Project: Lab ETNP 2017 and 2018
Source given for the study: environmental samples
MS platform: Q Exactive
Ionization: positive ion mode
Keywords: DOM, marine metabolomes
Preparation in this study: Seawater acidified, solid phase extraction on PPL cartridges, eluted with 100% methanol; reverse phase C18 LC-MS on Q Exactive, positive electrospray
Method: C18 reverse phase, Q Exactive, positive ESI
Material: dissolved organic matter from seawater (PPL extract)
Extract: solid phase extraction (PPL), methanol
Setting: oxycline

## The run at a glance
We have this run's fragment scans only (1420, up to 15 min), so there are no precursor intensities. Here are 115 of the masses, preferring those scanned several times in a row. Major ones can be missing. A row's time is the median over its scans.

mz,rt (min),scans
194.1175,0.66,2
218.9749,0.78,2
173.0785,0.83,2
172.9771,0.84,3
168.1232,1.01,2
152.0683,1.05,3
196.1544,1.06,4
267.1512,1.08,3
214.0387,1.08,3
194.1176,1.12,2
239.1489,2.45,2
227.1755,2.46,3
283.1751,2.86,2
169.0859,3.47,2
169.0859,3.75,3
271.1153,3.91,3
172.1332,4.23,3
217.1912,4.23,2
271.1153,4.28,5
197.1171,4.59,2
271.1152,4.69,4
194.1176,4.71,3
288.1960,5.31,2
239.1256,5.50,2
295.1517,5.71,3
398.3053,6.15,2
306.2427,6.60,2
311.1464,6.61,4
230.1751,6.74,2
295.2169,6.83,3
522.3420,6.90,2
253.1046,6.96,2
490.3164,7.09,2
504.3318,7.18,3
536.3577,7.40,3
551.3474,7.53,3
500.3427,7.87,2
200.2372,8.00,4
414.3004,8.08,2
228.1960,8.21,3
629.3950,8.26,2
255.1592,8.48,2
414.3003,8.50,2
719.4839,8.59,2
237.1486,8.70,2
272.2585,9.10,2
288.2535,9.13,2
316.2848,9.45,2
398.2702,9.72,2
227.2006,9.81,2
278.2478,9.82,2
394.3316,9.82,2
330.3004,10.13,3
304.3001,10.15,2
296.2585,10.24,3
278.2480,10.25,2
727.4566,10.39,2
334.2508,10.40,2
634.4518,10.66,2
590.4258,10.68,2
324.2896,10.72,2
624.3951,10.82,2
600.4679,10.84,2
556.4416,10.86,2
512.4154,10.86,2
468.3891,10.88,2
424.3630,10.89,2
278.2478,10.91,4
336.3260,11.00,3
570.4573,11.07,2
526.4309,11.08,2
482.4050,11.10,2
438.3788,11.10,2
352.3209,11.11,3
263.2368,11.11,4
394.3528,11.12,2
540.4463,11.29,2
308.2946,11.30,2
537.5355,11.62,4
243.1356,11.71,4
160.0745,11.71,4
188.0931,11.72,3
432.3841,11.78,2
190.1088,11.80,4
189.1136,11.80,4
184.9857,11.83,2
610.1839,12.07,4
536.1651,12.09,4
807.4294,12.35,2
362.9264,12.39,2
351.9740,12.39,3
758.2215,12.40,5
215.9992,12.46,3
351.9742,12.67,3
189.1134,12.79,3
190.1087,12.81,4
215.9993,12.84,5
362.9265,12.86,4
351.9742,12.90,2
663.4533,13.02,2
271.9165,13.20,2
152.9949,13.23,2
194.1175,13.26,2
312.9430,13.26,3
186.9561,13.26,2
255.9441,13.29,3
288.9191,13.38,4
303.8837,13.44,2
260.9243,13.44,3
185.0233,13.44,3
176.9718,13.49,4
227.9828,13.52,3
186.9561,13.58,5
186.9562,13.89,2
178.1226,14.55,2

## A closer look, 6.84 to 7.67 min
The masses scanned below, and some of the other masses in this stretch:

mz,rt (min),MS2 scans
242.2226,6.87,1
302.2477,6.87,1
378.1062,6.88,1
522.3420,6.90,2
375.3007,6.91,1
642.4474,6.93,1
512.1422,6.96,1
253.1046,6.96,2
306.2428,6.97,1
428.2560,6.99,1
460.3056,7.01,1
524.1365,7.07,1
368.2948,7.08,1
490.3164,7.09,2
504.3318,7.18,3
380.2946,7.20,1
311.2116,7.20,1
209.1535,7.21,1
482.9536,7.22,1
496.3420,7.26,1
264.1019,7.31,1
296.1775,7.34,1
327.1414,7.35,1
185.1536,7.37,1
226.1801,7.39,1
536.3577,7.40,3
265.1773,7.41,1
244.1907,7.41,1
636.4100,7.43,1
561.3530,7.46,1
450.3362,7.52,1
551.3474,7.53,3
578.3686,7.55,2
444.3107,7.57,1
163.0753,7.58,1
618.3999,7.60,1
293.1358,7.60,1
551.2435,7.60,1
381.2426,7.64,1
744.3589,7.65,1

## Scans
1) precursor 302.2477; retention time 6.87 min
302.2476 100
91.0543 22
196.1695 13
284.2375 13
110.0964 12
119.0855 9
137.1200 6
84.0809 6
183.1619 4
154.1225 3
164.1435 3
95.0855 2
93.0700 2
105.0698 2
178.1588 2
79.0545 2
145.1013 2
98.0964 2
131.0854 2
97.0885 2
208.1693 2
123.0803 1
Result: Composition C20H32NO+; not identified further. Estimated probability 0.99.
Annotated peaks: 302.2476 precursor | 284.2375 C20H30N+ (loss of H2O) | 208.1693 C13H22NO+ (loss of C7H10) | 196.1695 C12H22NO+ (loss of C8H10) | 178.1588 C12H20N+ (loss of C8H12O) | 164.1435 C11H18N+ (loss of C9H14O) | 154.1225 C9H16NO+ (loss of C11H16) | 145.1013 C11H13+ (loss of C9H19NO) | 131.0854 C10H11+ (loss of C10H21NO) | 123.0803 C8H11O+ (loss of C12H21N) | 119.0855 C9H11+ (loss of C11H21NO) | 110.0964 C7H12N+ (loss of C13H20O) | 105.0698 C8H9+ (loss of C12H23NO) | 98.0964 C6H12N+ | 95.0855 C7H11+ | 93.0700 C7H9+ | 91.0543 C7H7+ | 84.0809 C5H10N+ | 79.0545 C6H7+

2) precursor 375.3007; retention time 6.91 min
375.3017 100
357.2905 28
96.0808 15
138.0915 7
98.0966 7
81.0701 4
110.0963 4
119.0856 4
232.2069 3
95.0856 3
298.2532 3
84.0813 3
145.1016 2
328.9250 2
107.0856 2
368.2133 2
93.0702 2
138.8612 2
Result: Ion C23H39N2O2+, likely [M+H]+ of C23H38N2O2; structure open. Estimated probability 0.80.
Annotated peaks: 375.3017 precursor | 357.2905 C23H37N2O+ (loss of H2O) | 298.2532 C21H32N+ (loss of C2H7NO2) | 232.2069 C16H26N+ (loss of C7H13NO2) | 145.1016 C11H13+ | 138.0915 C8H12NO+ | 119.0856 C9H11+ | 110.0963 C7H12N+ | 107.0856 C8H11+ | 98.0966 C6H12N+ | 96.0808 C6H10N+ | 95.0856 C7H11+ | 93.0702 C7H9+ | 84.0813 C5H10N+ | 81.0701 C6H9+

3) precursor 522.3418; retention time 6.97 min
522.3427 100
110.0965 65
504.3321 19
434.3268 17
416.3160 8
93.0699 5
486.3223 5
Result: Composition C29H48NO7+; not identified further. Estimated probability 0.99.
Annotated peaks: 522.3427 precursor | 504.3321 C29H46NO6+ (loss of H2O) | 486.3223 C29H44NO5+ (loss of 2 H2O) | 434.3268 C26H44NO4+ (loss of C3H4O3) | 416.3160 C26H42NO3+ (loss of C3H6O4) | 110.0965 C7H12N+ | 93.0699 C7H9+

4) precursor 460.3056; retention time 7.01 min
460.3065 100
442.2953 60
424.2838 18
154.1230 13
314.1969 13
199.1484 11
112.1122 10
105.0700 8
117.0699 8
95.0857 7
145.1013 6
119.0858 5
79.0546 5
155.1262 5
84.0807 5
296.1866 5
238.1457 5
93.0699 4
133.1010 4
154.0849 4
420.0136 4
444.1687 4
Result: Composition C27H42NO5+; not identified further. Estimated probability 0.98.
Annotated peaks: 460.3065 precursor | 442.2953 C27H40NO4+ (loss of H2O) | 424.2838 C27H38NO3+ (loss of 2 H2O) | 314.1969 C16H28NO5+ (loss of C11H14) | 296.1866 C16H26NO4+ (loss of C11H16O) | 199.1484 C15H19+ | 154.1230 C9H16NO+ | 145.1013 C11H13+ | 133.1010 C10H13+ | 119.0858 C9H11+ | 117.0699 C9H9+ | 112.1122 C7H14N+ | 105.0700 C8H9+ | 95.0857 C7H11+ | 93.0699 C7H9+ | 84.0807 C5H10N+ | 79.0546 C6H7+

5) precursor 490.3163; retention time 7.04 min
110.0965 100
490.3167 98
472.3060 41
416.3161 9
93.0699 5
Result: Composition C28H44NO6+; not identified further. Estimated probability 1.00.
Annotated peaks: 490.3167 precursor | 472.3060 C28H42NO5+ (loss of H2O) | 416.3161 C26H42NO3+ (loss of C2H2O3) | 110.0965 C7H12N+ | 93.0699 C7H9+

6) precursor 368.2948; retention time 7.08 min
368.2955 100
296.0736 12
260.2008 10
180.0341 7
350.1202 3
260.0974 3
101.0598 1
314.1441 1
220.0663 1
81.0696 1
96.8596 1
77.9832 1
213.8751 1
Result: Small ions: 101.0598 C5H9O2+, 81.0696 C6H9+.

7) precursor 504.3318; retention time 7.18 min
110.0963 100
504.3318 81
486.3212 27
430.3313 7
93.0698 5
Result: Composition C29H46NO6+; not identified further. Estimated probability 0.99.
Annotated peaks: 504.3318 precursor | 486.3212 C29H44NO5+ (loss of H2O) | 430.3313 C27H44NO3+ (loss of C2H2O3) | 110.0963 C7H12N+ | 93.0698 C7H9+

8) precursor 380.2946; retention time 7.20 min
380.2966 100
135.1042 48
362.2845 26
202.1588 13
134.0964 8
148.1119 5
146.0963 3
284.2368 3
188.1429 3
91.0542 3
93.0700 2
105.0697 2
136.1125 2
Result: Composition C26H38NO+; not identified further. Estimated probability 0.90.
Annotated peaks: 380.2966 precursor | 362.2845 C26H36N+ (loss of H2O) | 284.2368 C20H30N+ (loss of C6H8O) | 202.1588 C14H20N+ (loss of C12H18O) | 188.1429 C13H18N+ (loss of C13H20O) | 148.1119 C10H14N+ | 146.0963 C10H12N+ | 136.1125 C9H14N+ | 135.1042 C9H13N+• | 134.0964 C9H12N+ | 105.0697 C8H9+ | 93.0700 C7H9+ | 91.0542 C7H7+

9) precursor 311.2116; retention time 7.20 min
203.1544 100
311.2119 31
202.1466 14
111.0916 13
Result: Ion formula probably C20H27N2O+. Estimated probability 0.79.
Annotated peaks: 311.2119 precursor | 203.1544 C13H19N2+ (loss of C7H8O) | 202.1466 C13H18N2+• | 111.0916 C6H11N2+

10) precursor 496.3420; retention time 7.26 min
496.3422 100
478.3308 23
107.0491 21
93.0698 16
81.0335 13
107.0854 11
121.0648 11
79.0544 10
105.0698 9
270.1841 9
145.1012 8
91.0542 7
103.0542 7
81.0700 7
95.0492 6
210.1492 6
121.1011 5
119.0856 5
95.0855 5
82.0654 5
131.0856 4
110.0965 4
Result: Composition C31H46NO4+; not identified further. Estimated probability 0.98.
Annotated peaks: 496.3422 precursor | 478.3308 C31H44NO3+ (loss of H2O) | 210.1492 C12H20NO2+ | 145.1012 C11H13+ | 131.0856 C10H11+ | 121.1011 C9H13+ | 121.0648 C8H9O+ | 119.0856 C9H11+ | 110.0965 C7H12N+ | 107.0854 C8H11+ | 107.0491 C7H7O+ | 105.0698 C8H9+ | 103.0542 C8H7+ | 95.0855 C7H11+ | 95.0492 C6H7O+ | 93.0698 C7H9+ | 91.0542 C7H7+ | 82.0654 C5H8N+ | 81.0700 C6H9+ | 81.0335 C5H5O+ | 79.0544 C6H7+

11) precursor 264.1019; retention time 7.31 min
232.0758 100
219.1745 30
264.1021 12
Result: Composition C17H14NO2+; not identified further. Estimated probability 0.91.
Annotated peaks: 264.1021 precursor | 232.0758 C16H10NO+ (loss of CH4O)

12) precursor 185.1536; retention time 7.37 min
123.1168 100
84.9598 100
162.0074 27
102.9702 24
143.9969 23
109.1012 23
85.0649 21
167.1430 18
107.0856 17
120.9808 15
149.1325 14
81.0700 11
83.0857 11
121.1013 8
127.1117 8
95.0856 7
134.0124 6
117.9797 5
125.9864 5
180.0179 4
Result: Ion C11H21O2+, likely [M+H]+ of C11H20O2; structure open. Estimated probability 0.91.
Annotated peaks: 167.1430 C11H19O+ (loss of H2O) | 149.1325 C11H17+ (loss of 2 H2O) | 127.1117 C8H15O+ (loss of C3H6O) | 123.1168 C9H15+ (loss of C2H6O2) | 121.1013 C9H13+ | 109.1012 C8H13+ (loss of C3H8O2) | 107.0856 C8H11+ | 95.0856 C7H11+ (loss of C4H10O2) | 85.0649 C5H9O+ (loss of C6H12O) | 83.0857 C6H11+ (loss of C5H10O2) | 81.0700 C6H9+ (loss of C5H12O2)

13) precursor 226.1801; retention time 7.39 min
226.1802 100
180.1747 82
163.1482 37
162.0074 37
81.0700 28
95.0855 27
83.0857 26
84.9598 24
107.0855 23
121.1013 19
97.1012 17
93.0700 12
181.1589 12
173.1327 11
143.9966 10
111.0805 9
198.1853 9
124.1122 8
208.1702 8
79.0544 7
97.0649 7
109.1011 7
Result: Composition C13H24NO2+; not identified further. Estimated probability 1.00.
Ranked candidates: 13-amino-13-oxotridecanoic acid, NC(=O)CCCCCCCCCCCC(=O)O as [M+H-H2O]+ (in silico) 7% | 12-cyanododecanoic acid, N#CCCCCCCCCCCCC(=O)O as [M+H]+ 4% | none of these 89%
Annotated peaks: 226.1802 precursor | 208.1702 C13H22NO+ (loss of H2O) | 198.1853 C12H24NO+ (loss of CO) | 181.1589 C12H21O+ (loss of CH3NO) | 180.1747 C12H22N+ (loss of CH2O2) | 173.1327 C13H17+ (loss of 2 H2O + NH3) | 163.1482 C12H19+ (loss of CH5NO2) | 124.1122 C8H14N+ (loss of C5H10O2) | 121.1013 C9H13+ (loss of C4H11NO2) | 111.0805 C7H11O+ (loss of C6H13NO) | 109.1011 C8H13+ (loss of C5H11NO2) | 107.0855 C8H11+ (loss of C5H13NO2) | 97.1012 C7H13+ (loss of C6H11NO2) | 97.0649 C6H9O+ (loss of C7H15NO) | 95.0855 C7H11+ (loss of C6H13NO2) | 93.0700 C7H9+ (loss of C6H15NO2) | 83.0857 C6H11+ (loss of C7H13NO2) | 81.0700 C6H9+ (loss of C7H15NO2) | 79.0544 C6H7+ (loss of C7H17NO2)

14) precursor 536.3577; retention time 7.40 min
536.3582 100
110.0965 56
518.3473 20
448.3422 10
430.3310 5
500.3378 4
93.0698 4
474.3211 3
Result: Composition C30H50NO7+; not identified further. Estimated probability 0.99.
Annotated peaks: 536.3582 precursor | 518.3473 C30H48NO6+ (loss of H2O) | 500.3378 C30H46NO5+ (loss of 2 H2O) | 474.3211 C28H44NO5+ (loss of C2H6O2) | 448.3422 C27H46NO4+ (loss of C3H4O3) | 430.3310 C27H44NO3+ (loss of C3H6O4) | 110.0965 C7H12N+ | 93.0698 C7H9+

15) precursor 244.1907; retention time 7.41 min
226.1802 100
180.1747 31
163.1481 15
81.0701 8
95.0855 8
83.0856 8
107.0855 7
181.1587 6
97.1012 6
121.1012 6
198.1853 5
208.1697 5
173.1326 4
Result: Ion C13H26NO3+, likely [M+H]+ of C13H25NO3; structure open. Estimated probability 0.99. Likely class: Fatty Acyls.
Ranked candidates for C13H25NO3 [M+H]+: 13-amino-13-oxotridecanoic acid, NC(=O)CCCCCCCCCCCC(=O)O (in silico) 21% | none of these 79%
Annotated peaks: 226.1802 C13H24NO2+ (loss of H2O) | 208.1697 C13H22NO+ (loss of 2 H2O) | 198.1853 C12H24NO+ (loss of CH2O2) | 181.1587 C12H21O+ (loss of CH5NO2) | 180.1747 C12H22N+ (loss of CH2O2 + H2O) | 173.1326 C13H17+ | 163.1481 C12H19+ | 121.1012 C9H13+ | 107.0855 C8H11+ | 97.1012 C7H13+ (loss of C6H13NO3) | 95.0855 C7H11+ (loss of C6H15NO3) | 83.0856 C6H11+ (loss of C7H15NO3) | 81.0701 C6H9+ (loss of C7H17NO3)

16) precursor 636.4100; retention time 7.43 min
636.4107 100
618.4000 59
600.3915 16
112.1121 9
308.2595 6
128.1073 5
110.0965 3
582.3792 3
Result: Ion C35H58NO9+; neutral C35H57NO9, RDBE 8; structure open.
Annotated peaks: 636.4107 precursor | 618.4000 C35H56NO8+ (loss of H2O) | 600.3915 C35H54NO7+ (loss of 2 H2O) | 582.3792 C35H52NO6+ (loss of 3 H2O) | 308.2595 C19H34NO2+ | 128.1073 C7H14NO+ | 112.1121 C7H14N+ | 110.0965 C7H12N+

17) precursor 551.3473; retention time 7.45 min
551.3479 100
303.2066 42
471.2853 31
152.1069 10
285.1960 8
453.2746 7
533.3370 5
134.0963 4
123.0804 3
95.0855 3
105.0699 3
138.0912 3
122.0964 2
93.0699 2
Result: Composition C33H47N2O5+; not identified further. Estimated probability 0.97.
Annotated peaks: 551.3479 precursor | 533.3370 C33H45N2O4+ (loss of H2O) | 471.2853 C27H39N2O5+ (loss of C6H8) | 453.2746 C27H37N2O4+ (loss of C6H10O) | 303.2066 C18H27N2O2+ | 285.1960 C18H25N2O+ | 152.1069 C9H14NO+ | 138.0912 C8H12NO+ | 134.0963 C9H12N+ | 123.0804 C8H11O+ | 122.0964 C8H12N+ | 105.0699 C8H9+ | 95.0855 C7H11+ | 93.0699 C7H9+

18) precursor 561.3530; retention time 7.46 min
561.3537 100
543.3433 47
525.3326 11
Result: Ion formula probably C31H49N2O7+. Estimated probability 0.89.
Ranked candidates for C31H48N2O7 [M+H]+: CC1CC(=O)C2C(CC3OC(C)(C)C4OC(=O)C5(OC5CCC5CCNC(N)C5)C5CCC(CC5)C4C3C2O)O1 11% | CC(O)(CCC1C(C)(O)CCC2C1(C)CCC(O)C2(C)C(=O)O)C(O)CN1CC2CC(C1)c1cccc(=O)n1C2 (in silico) 7% | none of these 82%
Annotated peaks: 561.3537 precursor | 543.3433 C31H47N2O6+ (loss of H2O) | 525.3326 C31H45N2O5+ (loss of 2 H2O)

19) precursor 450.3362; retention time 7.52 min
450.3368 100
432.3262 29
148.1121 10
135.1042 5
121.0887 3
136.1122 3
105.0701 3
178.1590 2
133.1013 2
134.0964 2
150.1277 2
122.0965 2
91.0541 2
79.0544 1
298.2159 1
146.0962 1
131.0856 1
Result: Ion formula probably C30H44NO2+. Estimated probability 0.76.
Annotated peaks: 450.3368 precursor | 432.3262 C30H42NO+ (loss of H2O) | 298.2159 C20H28NO+ (loss of C10H16O) | 178.1590 C12H20N+ | 150.1277 C10H16N+ | 148.1121 C10H14N+ | 146.0962 C10H12N+ | 136.1122 C9H14N+ | 135.1042 C9H13N+• | 134.0964 C9H12N+ | 133.1013 C10H13+ | 131.0856 C10H11+ | 122.0965 C8H12N+ | 105.0701 C8H9+ | 91.0541 C7H7+ | 79.0544 C6H7+

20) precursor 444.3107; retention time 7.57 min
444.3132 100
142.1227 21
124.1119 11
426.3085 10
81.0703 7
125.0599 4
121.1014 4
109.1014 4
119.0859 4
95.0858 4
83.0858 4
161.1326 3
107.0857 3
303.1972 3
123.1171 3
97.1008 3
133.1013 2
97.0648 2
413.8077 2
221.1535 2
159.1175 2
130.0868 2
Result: Composition C27H42NO4+; not identified further. Estimated probability 0.99.
Annotated peaks: 444.3132 precursor | 221.1535 C14H21O2+ | 161.1326 C12H17+ | 159.1175 C12H15+ | 142.1227 C8H16NO+ | 133.1013 C10H13+ | 130.0868 C6H12NO2+ | 125.0599 C7H9O2+ | 124.1119 C8H14N+ | 123.1171 C9H15+ | 121.1014 C9H13+ | 119.0859 C9H11+ | 109.1014 C8H13+ | 107.0857 C8H11+ | 97.1008 C7H13+ | 97.0648 C6H9O+ | 95.0858 C7H11+ | 83.0858 C6H11+ | 81.0703 C6H9+

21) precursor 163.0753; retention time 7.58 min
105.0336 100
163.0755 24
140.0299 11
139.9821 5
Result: Composition C10H11O2+; not identified further. Estimated probability 0.94.
Ranked candidates: 3-hydroxypropyl benzoate, O=C(OCCCO)c1ccccc1 as [M+H-H2O]+ 4% | Benzoylacetone, CC(=O)CC(=O)c1ccccc1 as [M+H]+ 4% | Allyl benzoate, C=CCOC(=O)c1ccccc1 as [M+H]+ 4% | none of these 88%
Annotated peaks: 163.0755 precursor | 105.0336 C7H5O+ (loss of C3H6O)

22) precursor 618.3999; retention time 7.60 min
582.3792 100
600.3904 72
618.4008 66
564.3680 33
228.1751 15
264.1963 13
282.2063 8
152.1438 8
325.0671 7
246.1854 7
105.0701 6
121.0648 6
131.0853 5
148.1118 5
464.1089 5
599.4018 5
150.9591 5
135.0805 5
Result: Composition C35H56NO8+; not identified further. Estimated probability 0.97.
Annotated peaks: 618.4008 precursor | 600.3904 C35H54NO7+ (loss of H2O) | 582.3792 C35H52NO6+ (loss of 2 H2O) | 564.3680 C35H50NO5+ (loss of 3 H2O) | 282.2063 C16H28NO3+ | 264.1963 C16H26NO2+ | 246.1854 C16H24NO+ | 228.1751 C16H22N+ | 152.1438 C10H18N+ | 148.1118 C10H14N+ | 135.0805 C9H11O+ | 131.0853 C10H11+ | 121.0648 C8H9O+ | 105.0701 C8H9+

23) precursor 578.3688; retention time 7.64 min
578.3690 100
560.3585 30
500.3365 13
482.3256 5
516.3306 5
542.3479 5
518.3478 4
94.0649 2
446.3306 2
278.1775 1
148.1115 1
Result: Ion formula probably C32H52NO8+. Estimated probability 0.78.
Annotated peaks: 578.3690 precursor | 560.3585 C32H50NO7+ (loss of H2O) | 542.3479 C32H48NO6+ (loss of 2 H2O) | 518.3478 C30H48NO6+ (loss of C2H4O2) | 516.3306 C30H46NO6+ (loss of C2H6O2) | 500.3365 C30H46NO5+ (loss of C2H6O3) | 482.3256 C30H44NO4+ | 148.1115 C10H14N+ | 94.0649 C6H8N+

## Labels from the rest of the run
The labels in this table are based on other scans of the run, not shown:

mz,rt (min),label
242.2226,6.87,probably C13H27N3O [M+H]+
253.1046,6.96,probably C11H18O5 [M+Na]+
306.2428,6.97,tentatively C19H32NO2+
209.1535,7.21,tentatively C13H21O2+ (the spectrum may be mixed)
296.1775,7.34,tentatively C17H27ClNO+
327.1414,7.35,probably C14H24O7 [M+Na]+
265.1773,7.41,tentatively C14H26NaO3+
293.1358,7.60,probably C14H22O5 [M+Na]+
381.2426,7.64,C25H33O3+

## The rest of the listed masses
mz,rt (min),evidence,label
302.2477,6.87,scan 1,C20H32NO+
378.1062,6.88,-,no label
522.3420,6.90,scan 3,C29H48NO7+
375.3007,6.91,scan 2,probably C23H38N2O2 [M+H]+
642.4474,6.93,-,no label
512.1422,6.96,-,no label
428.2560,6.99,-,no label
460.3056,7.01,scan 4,C27H42NO5+
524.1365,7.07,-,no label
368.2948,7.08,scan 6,no label
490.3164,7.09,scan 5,C28H44NO6+
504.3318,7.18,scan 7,C29H46NO6+
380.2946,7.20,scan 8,C26H38NO+
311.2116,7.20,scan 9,tentatively C20H27N2O+
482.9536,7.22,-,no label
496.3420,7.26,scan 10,C31H46NO4+
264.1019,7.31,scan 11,C17H14NO2+
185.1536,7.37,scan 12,probably C11H20O2 [M+H]+
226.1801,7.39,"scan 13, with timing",probably [M+H-H2O]+ of the molecule that gives 244.1907 (C13H25NO3)
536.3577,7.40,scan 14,C30H50NO7+
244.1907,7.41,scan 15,probably C13H25NO3 [M+H]+
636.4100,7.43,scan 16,C35H58NO9+
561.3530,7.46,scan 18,tentatively C31H49N2O7+
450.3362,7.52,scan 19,tentatively C30H44NO2+
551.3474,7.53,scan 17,C33H47N2O5+
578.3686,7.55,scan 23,tentatively C32H52NO8+
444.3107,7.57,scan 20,C27H42NO4+
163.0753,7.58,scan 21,C10H11O2+
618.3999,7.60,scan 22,C35H56NO8+
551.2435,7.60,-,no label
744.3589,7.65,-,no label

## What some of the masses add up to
- At 7.41 min, 2 masses probably come from one molecule, C13H25NO3: 244.1907 [M+H]+ and 226.1801 [M+H-H2O]+.